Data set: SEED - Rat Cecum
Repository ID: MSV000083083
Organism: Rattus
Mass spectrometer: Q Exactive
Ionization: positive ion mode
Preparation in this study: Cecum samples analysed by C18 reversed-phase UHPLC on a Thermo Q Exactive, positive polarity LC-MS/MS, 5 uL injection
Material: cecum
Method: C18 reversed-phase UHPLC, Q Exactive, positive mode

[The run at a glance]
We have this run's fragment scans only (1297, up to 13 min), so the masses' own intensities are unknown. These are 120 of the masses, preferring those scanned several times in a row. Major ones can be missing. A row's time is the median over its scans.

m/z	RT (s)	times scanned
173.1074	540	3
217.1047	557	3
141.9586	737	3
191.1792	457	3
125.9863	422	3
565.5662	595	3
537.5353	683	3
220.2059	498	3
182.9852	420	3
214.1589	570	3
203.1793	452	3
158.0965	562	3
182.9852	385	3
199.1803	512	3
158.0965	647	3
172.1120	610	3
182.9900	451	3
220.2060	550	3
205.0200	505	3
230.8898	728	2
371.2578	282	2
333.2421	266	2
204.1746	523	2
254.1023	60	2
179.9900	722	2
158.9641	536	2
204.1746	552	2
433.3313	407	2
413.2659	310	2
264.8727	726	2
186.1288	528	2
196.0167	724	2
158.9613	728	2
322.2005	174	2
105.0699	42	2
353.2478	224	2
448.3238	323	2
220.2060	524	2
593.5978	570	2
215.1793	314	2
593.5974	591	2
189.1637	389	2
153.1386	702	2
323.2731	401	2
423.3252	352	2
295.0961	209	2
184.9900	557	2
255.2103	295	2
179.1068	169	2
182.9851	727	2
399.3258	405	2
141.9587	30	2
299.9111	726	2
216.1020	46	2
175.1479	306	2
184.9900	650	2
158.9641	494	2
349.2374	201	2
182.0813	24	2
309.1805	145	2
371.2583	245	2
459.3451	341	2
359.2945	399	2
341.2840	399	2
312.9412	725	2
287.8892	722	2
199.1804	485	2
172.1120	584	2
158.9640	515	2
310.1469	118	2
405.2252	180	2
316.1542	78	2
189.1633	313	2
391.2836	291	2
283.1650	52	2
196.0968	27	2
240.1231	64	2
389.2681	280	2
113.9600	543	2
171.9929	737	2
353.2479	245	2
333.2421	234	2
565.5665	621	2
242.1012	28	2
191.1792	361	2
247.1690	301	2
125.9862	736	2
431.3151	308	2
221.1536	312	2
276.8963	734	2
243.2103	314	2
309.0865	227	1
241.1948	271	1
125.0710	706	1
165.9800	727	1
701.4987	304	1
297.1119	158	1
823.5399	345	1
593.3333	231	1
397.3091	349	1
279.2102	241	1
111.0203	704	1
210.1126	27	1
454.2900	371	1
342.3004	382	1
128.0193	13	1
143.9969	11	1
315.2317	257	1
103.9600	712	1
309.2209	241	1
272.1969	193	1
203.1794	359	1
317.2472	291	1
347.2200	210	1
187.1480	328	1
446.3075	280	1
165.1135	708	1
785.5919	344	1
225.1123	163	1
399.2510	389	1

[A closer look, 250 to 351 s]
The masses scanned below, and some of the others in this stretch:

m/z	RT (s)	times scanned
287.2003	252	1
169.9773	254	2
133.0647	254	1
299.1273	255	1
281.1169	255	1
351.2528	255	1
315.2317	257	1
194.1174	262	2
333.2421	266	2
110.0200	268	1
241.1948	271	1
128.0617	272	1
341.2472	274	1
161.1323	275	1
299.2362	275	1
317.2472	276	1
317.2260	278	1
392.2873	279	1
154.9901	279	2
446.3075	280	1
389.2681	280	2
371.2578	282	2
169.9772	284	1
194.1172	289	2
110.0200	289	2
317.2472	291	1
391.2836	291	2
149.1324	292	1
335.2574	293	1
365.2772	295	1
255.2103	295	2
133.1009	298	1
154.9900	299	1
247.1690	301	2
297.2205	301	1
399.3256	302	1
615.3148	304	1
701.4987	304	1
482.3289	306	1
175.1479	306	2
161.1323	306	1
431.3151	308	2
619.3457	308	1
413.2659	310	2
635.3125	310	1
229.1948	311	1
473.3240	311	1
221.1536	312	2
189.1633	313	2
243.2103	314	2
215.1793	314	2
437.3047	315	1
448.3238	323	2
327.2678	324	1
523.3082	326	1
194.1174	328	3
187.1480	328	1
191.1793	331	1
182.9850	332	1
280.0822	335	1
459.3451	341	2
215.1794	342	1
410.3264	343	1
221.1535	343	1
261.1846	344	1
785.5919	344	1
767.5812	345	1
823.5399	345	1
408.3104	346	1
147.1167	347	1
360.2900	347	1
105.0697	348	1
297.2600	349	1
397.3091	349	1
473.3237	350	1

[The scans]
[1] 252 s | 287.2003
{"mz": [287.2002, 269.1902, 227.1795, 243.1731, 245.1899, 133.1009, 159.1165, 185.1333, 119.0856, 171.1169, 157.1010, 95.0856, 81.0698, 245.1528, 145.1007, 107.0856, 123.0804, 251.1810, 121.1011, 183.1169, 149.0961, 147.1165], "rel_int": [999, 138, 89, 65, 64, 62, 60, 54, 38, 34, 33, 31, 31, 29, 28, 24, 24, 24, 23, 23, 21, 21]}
Ion formula C19H27O2+; adduct and structure open.
Peaks: m/z 287.2002 C19H27O2+ (precursor) | m/z 269.1902 C19H25O+ (loss of H2O) | m/z 245.1899 C17H25O+ (loss of C2H2O) | m/z 245.1528 C16H21O2+ (loss of C3H6) | m/z 227.1795 C17H23+ (loss of C2H4O2) | m/z 185.1333 C14H17+ | m/z 183.1169 C14H15+ | m/z 171.1169 C13H15+ | m/z 159.1165 C12H15+ | m/z 157.1010 C12H13+ | m/z 149.0961 C10H13O+ | m/z 147.1165 C11H15+ | m/z 145.1007 C11H13+ | m/z 133.1009 C10H13+ | m/z 123.0804 C8H11O+ | m/z 121.1011 C9H13+ | m/z 119.0856 C9H11+ | m/z 107.0856 C8H11+ | m/z 95.0856 C7H11+ | m/z 81.0698 C6H9+

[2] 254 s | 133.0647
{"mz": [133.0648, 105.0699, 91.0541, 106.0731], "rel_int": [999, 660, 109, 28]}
Ion formula C9H9O+; adduct and structure open.
Peaks: m/z 133.0648 C9H9O+ (precursor) | m/z 105.0699 C8H9+ (loss of CO) | m/z 91.0541 C7H7+ (loss of C2H2O)

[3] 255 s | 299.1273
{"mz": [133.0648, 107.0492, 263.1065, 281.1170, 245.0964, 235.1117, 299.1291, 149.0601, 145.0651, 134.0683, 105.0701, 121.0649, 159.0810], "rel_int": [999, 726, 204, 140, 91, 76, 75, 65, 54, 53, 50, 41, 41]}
Enterolactone, C18H18O4, [M+H]+, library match (level 2). SMILES O=C1OCC(Cc2cccc(O)c2)C1Cc1cccc(O)c1. (Furanoid lignans).
Peaks: m/z 299.1291 C18H19O4+ (precursor) | m/z 281.1170 C18H17O3+ (loss of H2O) | m/z 263.1065 C18H15O2+ (loss of 2 H2O) | m/z 245.0964 C18H13O+ (loss of 3 H2O) | m/z 235.1117 C17H15O+ (loss of CH2O2 + H2O) | m/z 159.0810 C11H11O+ | m/z 149.0601 C9H9O2+ | m/z 145.0651 C10H9O+ | m/z 133.0648 C9H9O+ | m/z 121.0649 C8H9O+ | m/z 107.0492 C7H7O+ | m/z 105.0701 C8H9+

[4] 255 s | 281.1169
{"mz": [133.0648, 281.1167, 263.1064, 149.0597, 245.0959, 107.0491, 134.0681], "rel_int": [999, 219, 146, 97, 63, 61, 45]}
Comes out with scan 3, and together they fit one molecule, C18H18O4, as [M+H]+ there and [M+H-H2O]+ here. The ion is then C18H17O3+.
Peaks: m/z 281.1167 C18H17O3+ (precursor) | m/z 263.1064 C18H15O2+ (loss of H2O) | m/z 245.0959 C18H13O+ (loss of 2 H2O) | m/z 149.0597 C9H9O2+ | m/z 133.0648 C9H9O+ | m/z 107.0491 C7H7O+

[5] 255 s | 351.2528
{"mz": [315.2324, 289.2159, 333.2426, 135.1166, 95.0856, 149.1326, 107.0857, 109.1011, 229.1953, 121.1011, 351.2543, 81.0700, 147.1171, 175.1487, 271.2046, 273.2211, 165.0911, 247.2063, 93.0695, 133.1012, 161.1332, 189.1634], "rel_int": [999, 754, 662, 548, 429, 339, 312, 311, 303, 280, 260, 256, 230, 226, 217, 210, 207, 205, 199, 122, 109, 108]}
Ion formula C21H35O4+; adduct and structure open.
Peaks: m/z 351.2543 C21H35O4+ (precursor) | m/z 333.2426 C21H33O3+ (loss of H2O) | m/z 315.2324 C21H31O2+ (loss of 2 H2O) | m/z 289.2159 C19H29O2+ (loss of C2H6O2) | m/z 273.2211 C19H29O+ (loss of C2H6O3) | m/z 271.2046 C19H27O+ | m/z 247.2063 C17H27O+ | m/z 229.1953 C17H25+ | m/z 189.1634 C14H21+ | m/z 175.1487 C13H19+ | m/z 165.0911 C10H13O2+ | m/z 161.1332 C12H17+ | m/z 149.1326 C11H17+ | m/z 147.1171 C11H15+ | m/z 135.1166 C10H15+ | m/z 133.1012 C10H13+ | m/z 121.1011 C9H13+ | m/z 109.1011 C8H13+ | m/z 107.0857 C8H11+ | m/z 95.0856 C7H11+ | m/z 93.0695 C7H9+ | m/z 81.0700 C6H9+
Candidates, with the chance of each: CC12CCC(O)CC1CCC1C2CCC2(C)C1CCC2(O)CC(=O)O as [M+H]+ (0.18) | Beta-Cortol, CC12CCC(O)CC1CCC1C2C(O)CC2(C)C1CCC2(O)C(O)CO as [M+H-H2O]+ (0.05) | something else (0.77)

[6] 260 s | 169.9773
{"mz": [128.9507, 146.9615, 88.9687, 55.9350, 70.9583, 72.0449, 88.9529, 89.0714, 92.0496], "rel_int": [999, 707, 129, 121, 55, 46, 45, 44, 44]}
Reads as inorganic or metal-containing ion.

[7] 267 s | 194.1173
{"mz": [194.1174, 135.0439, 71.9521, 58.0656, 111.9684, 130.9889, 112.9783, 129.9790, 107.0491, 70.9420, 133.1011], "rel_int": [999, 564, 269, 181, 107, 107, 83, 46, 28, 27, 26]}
Likely formula C11H16NO2 ([M]+, ion C11H16NO2+).
Peaks: m/z 194.1174 C11H16NO2+ (precursor) | m/z 135.0439 C8H7O2+ (loss of C3H9N) | m/z 133.1011 C10H13+ (loss of CH3NO2) | m/z 107.0491 C7H7O+ (loss of C4H9NO) | m/z 58.0656 C3H8N+
Candidates for C11H16NO2 [M]+, with the chance of each: (4-carboxyphenyl)methyl-trimethylazanium, C[N+](C)(C)Cc1ccc(C(=O)O)cc1 (0.48) | (3-carboxyphenyl)methyl-trimethylazanium, C[N+](C)(C)Cc1cccc(C(=O)O)c1 (0.03) | something else (0.49)

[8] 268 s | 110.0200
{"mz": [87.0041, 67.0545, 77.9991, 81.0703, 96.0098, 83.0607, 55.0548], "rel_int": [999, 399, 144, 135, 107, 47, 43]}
Reads as inorganic or metal-containing ion. A better scan would help confirm this.

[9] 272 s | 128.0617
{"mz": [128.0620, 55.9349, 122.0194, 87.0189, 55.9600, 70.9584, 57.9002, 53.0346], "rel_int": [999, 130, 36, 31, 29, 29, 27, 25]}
Reads as inorganic or metal-containing ion. A better scan would help confirm this.

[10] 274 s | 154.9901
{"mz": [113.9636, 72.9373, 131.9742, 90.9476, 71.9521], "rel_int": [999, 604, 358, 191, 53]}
Reads as inorganic or metal-containing ion.

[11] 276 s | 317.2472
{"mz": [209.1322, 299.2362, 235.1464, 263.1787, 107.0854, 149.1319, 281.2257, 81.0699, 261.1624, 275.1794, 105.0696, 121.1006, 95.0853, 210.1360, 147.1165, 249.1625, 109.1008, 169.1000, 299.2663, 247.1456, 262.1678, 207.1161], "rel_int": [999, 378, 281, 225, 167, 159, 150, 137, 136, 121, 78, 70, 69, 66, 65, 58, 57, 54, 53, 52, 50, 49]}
Best ion formula, uncertain: C21H33O2+.

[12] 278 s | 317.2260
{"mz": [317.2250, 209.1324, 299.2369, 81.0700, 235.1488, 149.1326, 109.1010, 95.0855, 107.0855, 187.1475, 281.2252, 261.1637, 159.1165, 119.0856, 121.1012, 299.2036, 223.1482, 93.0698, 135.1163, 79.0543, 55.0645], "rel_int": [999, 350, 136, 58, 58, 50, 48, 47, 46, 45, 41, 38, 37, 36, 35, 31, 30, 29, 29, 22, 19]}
Neutral losses: C4H8 to 261.1637. Low-mass fragments fit 159.1165 C12H15+, 149.1326 C11H17+, 135.1163 C10H15+, 121.1012 C9H13+, 119.0856 C9H11+, 109.1010 C8H13+, 107.0855 C8H11+, 95.0855 C7H11+, 93.0698 C7H9+, 81.0700 C6H9+, 79.0543 C6H7+. No confident formula. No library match.

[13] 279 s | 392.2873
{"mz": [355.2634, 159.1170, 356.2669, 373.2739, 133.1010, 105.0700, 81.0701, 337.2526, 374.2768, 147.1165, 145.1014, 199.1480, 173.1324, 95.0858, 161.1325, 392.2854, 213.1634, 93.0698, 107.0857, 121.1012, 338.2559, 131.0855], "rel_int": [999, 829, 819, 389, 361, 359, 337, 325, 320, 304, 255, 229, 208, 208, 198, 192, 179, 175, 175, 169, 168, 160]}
Likely formula C24H38O4 ([M+H]+, ion C24H39O4+). Likely class: Steroids and steroid derivatives. What was isolated is the M+1 isotope of that ion.

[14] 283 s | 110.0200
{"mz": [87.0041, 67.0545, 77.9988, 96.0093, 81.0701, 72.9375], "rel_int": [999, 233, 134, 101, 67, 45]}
Reads as inorganic or metal-containing ion. A better scan would help confirm this.

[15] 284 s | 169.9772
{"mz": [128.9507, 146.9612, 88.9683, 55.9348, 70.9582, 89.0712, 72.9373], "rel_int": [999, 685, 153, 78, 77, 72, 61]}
Reads as inorganic or metal-containing ion.

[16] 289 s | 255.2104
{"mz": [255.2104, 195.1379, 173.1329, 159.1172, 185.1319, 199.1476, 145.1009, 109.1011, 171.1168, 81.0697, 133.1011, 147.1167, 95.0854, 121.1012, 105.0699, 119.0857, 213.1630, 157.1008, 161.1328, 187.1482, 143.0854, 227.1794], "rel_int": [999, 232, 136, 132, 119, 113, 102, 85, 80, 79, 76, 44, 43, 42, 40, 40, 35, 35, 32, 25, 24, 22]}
Ion formula C19H27+; adduct and structure open.
Peaks: m/z 255.2104 C19H27+ (precursor) | m/z 227.1794 C17H23+ (loss of C2H4) | m/z 213.1630 C16H21+ (loss of C3H6) | m/z 199.1476 C15H19+ (loss of C4H8) | m/z 187.1482 C14H19+ (loss of C5H8) | m/z 185.1319 C14H17+ (loss of C5H10) | m/z 173.1329 C13H17+ (loss of C6H10) | m/z 171.1168 C13H15+ (loss of C6H12) | m/z 161.1328 C12H17+ (loss of C7H10) | m/z 159.1172 C12H15+ (loss of C7H12) | m/z 157.1008 C12H13+ (loss of C7H14) | m/z 147.1167 C11H15+ | m/z 145.1009 C11H13+ | m/z 143.0854 C11H11+ | m/z 133.1011 C10H13+ | m/z 121.1012 C9H13+ | m/z 119.0857 C9H11+ | m/z 109.1011 C8H13+ | m/z 105.0699 C8H9+ | m/z 95.0854 C7H11+ | m/z 81.0697 C6H9+

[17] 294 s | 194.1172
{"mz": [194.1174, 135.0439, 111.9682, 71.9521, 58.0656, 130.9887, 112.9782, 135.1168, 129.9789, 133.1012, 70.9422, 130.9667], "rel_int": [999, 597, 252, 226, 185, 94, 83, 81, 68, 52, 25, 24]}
Likely formula C11H16NO2 ([M]+, ion C11H16NO2+).
Peaks: m/z 194.1174 C11H16NO2+ (precursor) | m/z 135.1168 C10H15+ (loss of CHNO2) | m/z 135.0439 C8H7O2+ (loss of C3H9N) | m/z 133.1012 C10H13+ (loss of CH3NO2) | m/z 58.0656 C3H8N+
Candidates for C11H16NO2 [M]+, with the chance of each: (4-carboxyphenyl)methyl-trimethylazanium, C[N+](C)(C)Cc1ccc(C(=O)O)cc1 (0.48) | (3-carboxyphenyl)methyl-trimethylazanium, C[N+](C)(C)Cc1cccc(C(=O)O)c1 (0.03) | something else (0.49)

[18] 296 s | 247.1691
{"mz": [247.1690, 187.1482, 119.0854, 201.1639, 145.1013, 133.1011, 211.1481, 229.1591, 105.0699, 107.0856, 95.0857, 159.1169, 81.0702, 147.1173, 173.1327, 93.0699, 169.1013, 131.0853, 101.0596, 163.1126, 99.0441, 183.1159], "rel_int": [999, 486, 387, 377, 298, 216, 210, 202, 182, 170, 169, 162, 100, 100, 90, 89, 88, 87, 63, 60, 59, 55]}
Ion formula C16H23O2+; adduct and structure open. A better scan would help confirm this.
Peaks: m/z 247.1690 C16H23O2+ (precursor) | m/z 229.1591 C16H21O+ (loss of H2O) | m/z 211.1481 C16H19+ (loss of 2 H2O) | m/z 201.1639 C15H21+ (loss of CH2O2) | m/z 187.1482 C14H19+ (loss of C2H4O2) | m/z 183.1159 C14H15+ | m/z 173.1327 C13H17+ (loss of C3H6O2) | m/z 169.1013 C13H13+ | m/z 163.1126 C11H15O+ (loss of C5H8O) | m/z 159.1169 C12H15+ (loss of C4H8O2) | m/z 147.1173 C11H15+ | m/z 145.1013 C11H13+ | m/z 133.1011 C10H13+ | m/z 131.0853 C10H11+ | m/z 119.0854 C9H11+ | m/z 107.0856 C8H11+ | m/z 105.0699 C8H9+ | m/z 101.0596 C5H9O2+ | m/z 99.0441 C5H7O2+ | m/z 95.0857 C7H11+ | m/z 93.0699 C7H9+ | m/z 81.0702 C6H9+

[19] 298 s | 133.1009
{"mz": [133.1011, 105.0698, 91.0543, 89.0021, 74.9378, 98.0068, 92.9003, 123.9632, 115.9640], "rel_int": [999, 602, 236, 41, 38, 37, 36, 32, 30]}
Ion formula C10H13+; adduct and structure open. A better scan would help confirm this.
Peaks: m/z 133.1011 C10H13+ (precursor) | m/z 105.0698 C8H9+ (loss of C2H4) | m/z 91.0543 C7H7+ (loss of C3H6)
Candidates, with the chance of each: 4-tert-Butylphenol, CC(C)(C)c1ccc(O)cc1 as [M+H-H2O]+ (0.16) | Cuminyl alcohol, CC(C)c1ccc(CO)cc1 as [M+H-H2O]+ (0.05) | 2-Methyl-1-phenylpropan-2-ol, CC(C)(O)Cc1ccccc1 as [M+H-H2O]+ (0.05) | Dicyclopentadiene, C1=CC2C3C=CC(C3)C2C1 as [M+H]+ (0.04) | something else (0.70)

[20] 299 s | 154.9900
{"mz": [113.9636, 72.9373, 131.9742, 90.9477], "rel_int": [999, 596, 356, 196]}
Reads as inorganic or metal-containing ion.

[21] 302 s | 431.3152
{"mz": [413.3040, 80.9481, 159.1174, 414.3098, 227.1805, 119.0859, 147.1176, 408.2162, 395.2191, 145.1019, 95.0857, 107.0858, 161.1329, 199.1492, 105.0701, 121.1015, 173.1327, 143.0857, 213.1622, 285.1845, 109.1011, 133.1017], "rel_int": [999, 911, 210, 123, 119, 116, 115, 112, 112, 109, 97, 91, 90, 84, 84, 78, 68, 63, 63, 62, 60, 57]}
Best ion formula, uncertain: C27H43O4+. Likely class: Steroids and steroid derivatives.
Peaks: m/z 413.3040 C27H41O3+ (loss of H2O) | m/z 285.1845 C19H25O2+ | m/z 227.1805 C17H23+ | m/z 173.1327 C13H17+ | m/z 161.1329 C12H17+ | m/z 159.1174 C12H15+ | m/z 147.1176 C11H15+ | m/z 145.1019 C11H13+ | m/z 143.0857 C11H11+ | m/z 133.1017 C10H13+ | m/z 121.1015 C9H13+ | m/z 119.0859 C9H11+ | m/z 109.1011 C8H13+ | m/z 107.0858 C8H11+ | m/z 105.0701 C8H9+ | m/z 95.0857 C7H11+

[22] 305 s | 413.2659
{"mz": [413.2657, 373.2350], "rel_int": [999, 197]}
Best ion formula, uncertain: C24H38NaO4+.
Peaks: m/z 413.2657 C24H38NaO4+ (precursor) | m/z 373.2350 C21H34NaO4+ (loss of C3H4)

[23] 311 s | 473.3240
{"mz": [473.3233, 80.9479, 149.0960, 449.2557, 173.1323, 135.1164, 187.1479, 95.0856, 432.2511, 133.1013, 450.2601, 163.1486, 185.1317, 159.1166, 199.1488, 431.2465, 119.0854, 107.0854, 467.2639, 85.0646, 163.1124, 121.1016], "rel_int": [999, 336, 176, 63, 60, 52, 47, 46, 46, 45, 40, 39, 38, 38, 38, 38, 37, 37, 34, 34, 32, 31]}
Ion formula C29H45O5+; adduct and structure open. A better scan would help confirm this.
Peaks: m/z 473.3233 C29H45O5+ (precursor) | m/z 199.1488 C15H19+ | m/z 187.1479 C14H19+ | m/z 185.1317 C14H17+ | m/z 173.1323 C13H17+ | m/z 163.1486 C12H19+ | m/z 163.1124 C11H15O+ | m/z 159.1166 C12H15+ | m/z 149.0960 C10H13O+ | m/z 135.1164 C10H15+ | m/z 133.1013 C10H13+ | m/z 121.1016 C9H13+ | m/z 119.0854 C9H11+ | m/z 107.0854 C8H11+ | m/z 95.0856 C7H11+ | m/z 85.0646 C5H9O+

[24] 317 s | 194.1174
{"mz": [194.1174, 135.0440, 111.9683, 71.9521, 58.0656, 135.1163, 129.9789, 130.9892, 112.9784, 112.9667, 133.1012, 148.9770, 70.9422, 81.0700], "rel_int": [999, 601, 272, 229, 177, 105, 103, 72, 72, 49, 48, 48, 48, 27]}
Likely formula C11H16NO2 ([M]+, ion C11H16NO2+).
Peaks: m/z 194.1174 C11H16NO2+ (precursor) | m/z 135.1163 C10H15+ (loss of CHNO2) | m/z 135.0440 C8H7O2+ (loss of C3H9N) | m/z 133.1012 C10H13+ (loss of CH3NO2) | m/z 81.0700 C6H9+ | m/z 58.0656 C3H8N+
Candidates for C11H16NO2 [M]+, with the chance of each: (4-carboxyphenyl)methyl-trimethylazanium, C[N+](C)(C)Cc1ccc(C(=O)O)cc1 (0.48) | (3-carboxyphenyl)methyl-trimethylazanium, C[N+](C)(C)Cc1cccc(C(=O)O)c1 (0.03) | something else (0.49)

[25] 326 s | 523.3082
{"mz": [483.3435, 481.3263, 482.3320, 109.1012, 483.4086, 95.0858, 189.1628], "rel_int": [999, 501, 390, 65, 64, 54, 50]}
Low-mass fragments fit 109.1012 C8H13+, 95.0858 C7H11+. No confident formula. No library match.

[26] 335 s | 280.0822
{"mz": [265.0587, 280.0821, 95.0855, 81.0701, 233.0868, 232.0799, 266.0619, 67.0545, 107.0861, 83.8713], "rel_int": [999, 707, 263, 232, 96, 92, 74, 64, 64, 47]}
Ranked ion formulas (unconfirmed): C14H18NOS2+ 0.65; C13H14NO6+ 0.35. Top candidate: [M+H]+ of C14H17NOS2. If C14H18NOS2+: peaks explained: 232.0799 C13H14NOS+, 107.0861 C8H11+, 95.0855 C7H11+, 81.0701 C6H9+, 67.0545 C5H7+. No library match.

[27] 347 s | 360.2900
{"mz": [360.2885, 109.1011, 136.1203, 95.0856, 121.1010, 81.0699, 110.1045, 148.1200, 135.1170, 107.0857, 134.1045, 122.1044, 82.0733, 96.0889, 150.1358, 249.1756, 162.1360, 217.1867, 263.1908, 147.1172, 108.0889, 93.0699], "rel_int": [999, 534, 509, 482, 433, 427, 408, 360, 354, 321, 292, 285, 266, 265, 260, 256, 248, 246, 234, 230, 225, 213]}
Best ion formula, uncertain: C23H38NO2+. A better scan would help confirm this.

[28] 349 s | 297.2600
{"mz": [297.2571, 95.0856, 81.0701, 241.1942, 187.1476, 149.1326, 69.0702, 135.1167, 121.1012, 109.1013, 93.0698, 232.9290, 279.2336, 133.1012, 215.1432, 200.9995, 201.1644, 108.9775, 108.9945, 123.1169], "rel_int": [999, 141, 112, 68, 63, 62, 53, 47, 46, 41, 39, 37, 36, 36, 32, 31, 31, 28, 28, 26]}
Low-mass fragments fit 123.1169 C9H15+, 109.1013 C8H13+, 95.0856 C7H11+, 93.0698 C7H9+, 81.0701 C6H9+, 69.0702 C5H9+. No confident formula. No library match.

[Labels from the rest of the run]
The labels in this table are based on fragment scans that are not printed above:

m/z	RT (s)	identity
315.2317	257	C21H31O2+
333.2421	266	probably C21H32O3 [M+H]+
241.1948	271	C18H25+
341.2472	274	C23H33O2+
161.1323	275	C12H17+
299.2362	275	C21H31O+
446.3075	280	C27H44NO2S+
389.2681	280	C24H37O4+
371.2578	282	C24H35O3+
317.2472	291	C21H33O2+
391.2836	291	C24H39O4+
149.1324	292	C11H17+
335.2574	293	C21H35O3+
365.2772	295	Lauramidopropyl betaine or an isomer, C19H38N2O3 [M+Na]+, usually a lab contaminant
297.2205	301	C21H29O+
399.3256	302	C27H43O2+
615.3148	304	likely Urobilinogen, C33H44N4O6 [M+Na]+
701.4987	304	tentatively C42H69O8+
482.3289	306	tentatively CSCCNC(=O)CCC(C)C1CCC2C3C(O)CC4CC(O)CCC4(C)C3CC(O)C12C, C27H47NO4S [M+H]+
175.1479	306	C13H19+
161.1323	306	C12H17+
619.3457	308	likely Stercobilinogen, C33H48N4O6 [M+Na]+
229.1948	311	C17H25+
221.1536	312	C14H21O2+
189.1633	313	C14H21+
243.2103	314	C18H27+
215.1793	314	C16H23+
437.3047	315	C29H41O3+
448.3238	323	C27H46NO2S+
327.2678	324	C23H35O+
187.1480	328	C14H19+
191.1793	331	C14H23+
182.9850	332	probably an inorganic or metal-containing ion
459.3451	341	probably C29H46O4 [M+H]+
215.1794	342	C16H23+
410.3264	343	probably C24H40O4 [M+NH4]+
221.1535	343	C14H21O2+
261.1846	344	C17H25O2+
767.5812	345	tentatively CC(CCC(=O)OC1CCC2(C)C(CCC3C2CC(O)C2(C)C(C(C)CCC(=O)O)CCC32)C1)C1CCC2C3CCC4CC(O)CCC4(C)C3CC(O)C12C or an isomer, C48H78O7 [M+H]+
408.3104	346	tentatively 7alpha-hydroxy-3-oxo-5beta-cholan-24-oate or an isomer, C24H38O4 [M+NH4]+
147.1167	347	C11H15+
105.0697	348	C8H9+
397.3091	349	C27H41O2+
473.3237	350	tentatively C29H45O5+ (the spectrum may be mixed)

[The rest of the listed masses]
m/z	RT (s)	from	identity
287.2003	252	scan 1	C19H27O2+
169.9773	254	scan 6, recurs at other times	probably an inorganic or metal-containing ion (perhaps background, or a peak's tail)
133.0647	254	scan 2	C9H9O+
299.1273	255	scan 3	putatively Enterolactone, C18H18O4 [M+H]+
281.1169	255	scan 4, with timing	probably [M+H-H2O]+ of the molecule that gives 299.1273 (putatively Enterolactone)
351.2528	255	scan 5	C21H35O4+
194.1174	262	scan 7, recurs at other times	probably C11H16NO2 [M]+ (perhaps background, or a peak's tail)
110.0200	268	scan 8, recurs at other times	probably an inorganic or metal-containing ion (perhaps background, or a peak's tail)
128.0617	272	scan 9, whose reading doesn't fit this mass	not assigned
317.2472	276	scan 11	tentatively C21H33O2+
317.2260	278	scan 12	not assigned
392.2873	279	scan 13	perhaps an isotope peak of C24H39O4+
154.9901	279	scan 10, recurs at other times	probably an inorganic or metal-containing ion (perhaps background, or a peak's tail)
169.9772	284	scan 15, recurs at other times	probably an inorganic or metal-containing ion (perhaps background, or a peak's tail)
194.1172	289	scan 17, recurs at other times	probably C11H16NO2 [M]+ (perhaps background, or a peak's tail)
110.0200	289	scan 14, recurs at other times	probably an inorganic or metal-containing ion (perhaps background, or a peak's tail)
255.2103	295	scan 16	C19H27+
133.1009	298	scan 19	probably C10H13+
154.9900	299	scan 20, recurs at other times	probably an inorganic or metal-containing ion (perhaps background, or a peak's tail)
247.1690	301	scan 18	probably C16H23O2+
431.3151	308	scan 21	tentatively C27H43O4+
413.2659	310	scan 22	tentatively C24H38NaO4+
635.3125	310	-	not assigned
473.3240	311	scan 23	probably C29H45O5+
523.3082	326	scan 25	not assigned
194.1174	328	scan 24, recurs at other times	probably C11H16NO2 [M]+ (perhaps background, or a peak's tail)
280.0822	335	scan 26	not assigned
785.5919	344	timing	probably [2M+H]+ of the molecule that gives 410.3264 (C24H40O4)
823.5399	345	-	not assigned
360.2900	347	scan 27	tentatively C23H38NO2+
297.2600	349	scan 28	not assigned

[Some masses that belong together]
- At 255 s, 2 masses probably come from one molecule, putatively Enterolactone (C18H18O4): 299.1273 [M+H]+ and 281.1169 [M+H-H2O]+.
- At 343 s, 2 masses probably come from one molecule, C24H40O4: 410.3264 [M+NH4]+ and 785.5919 [2M+H]+.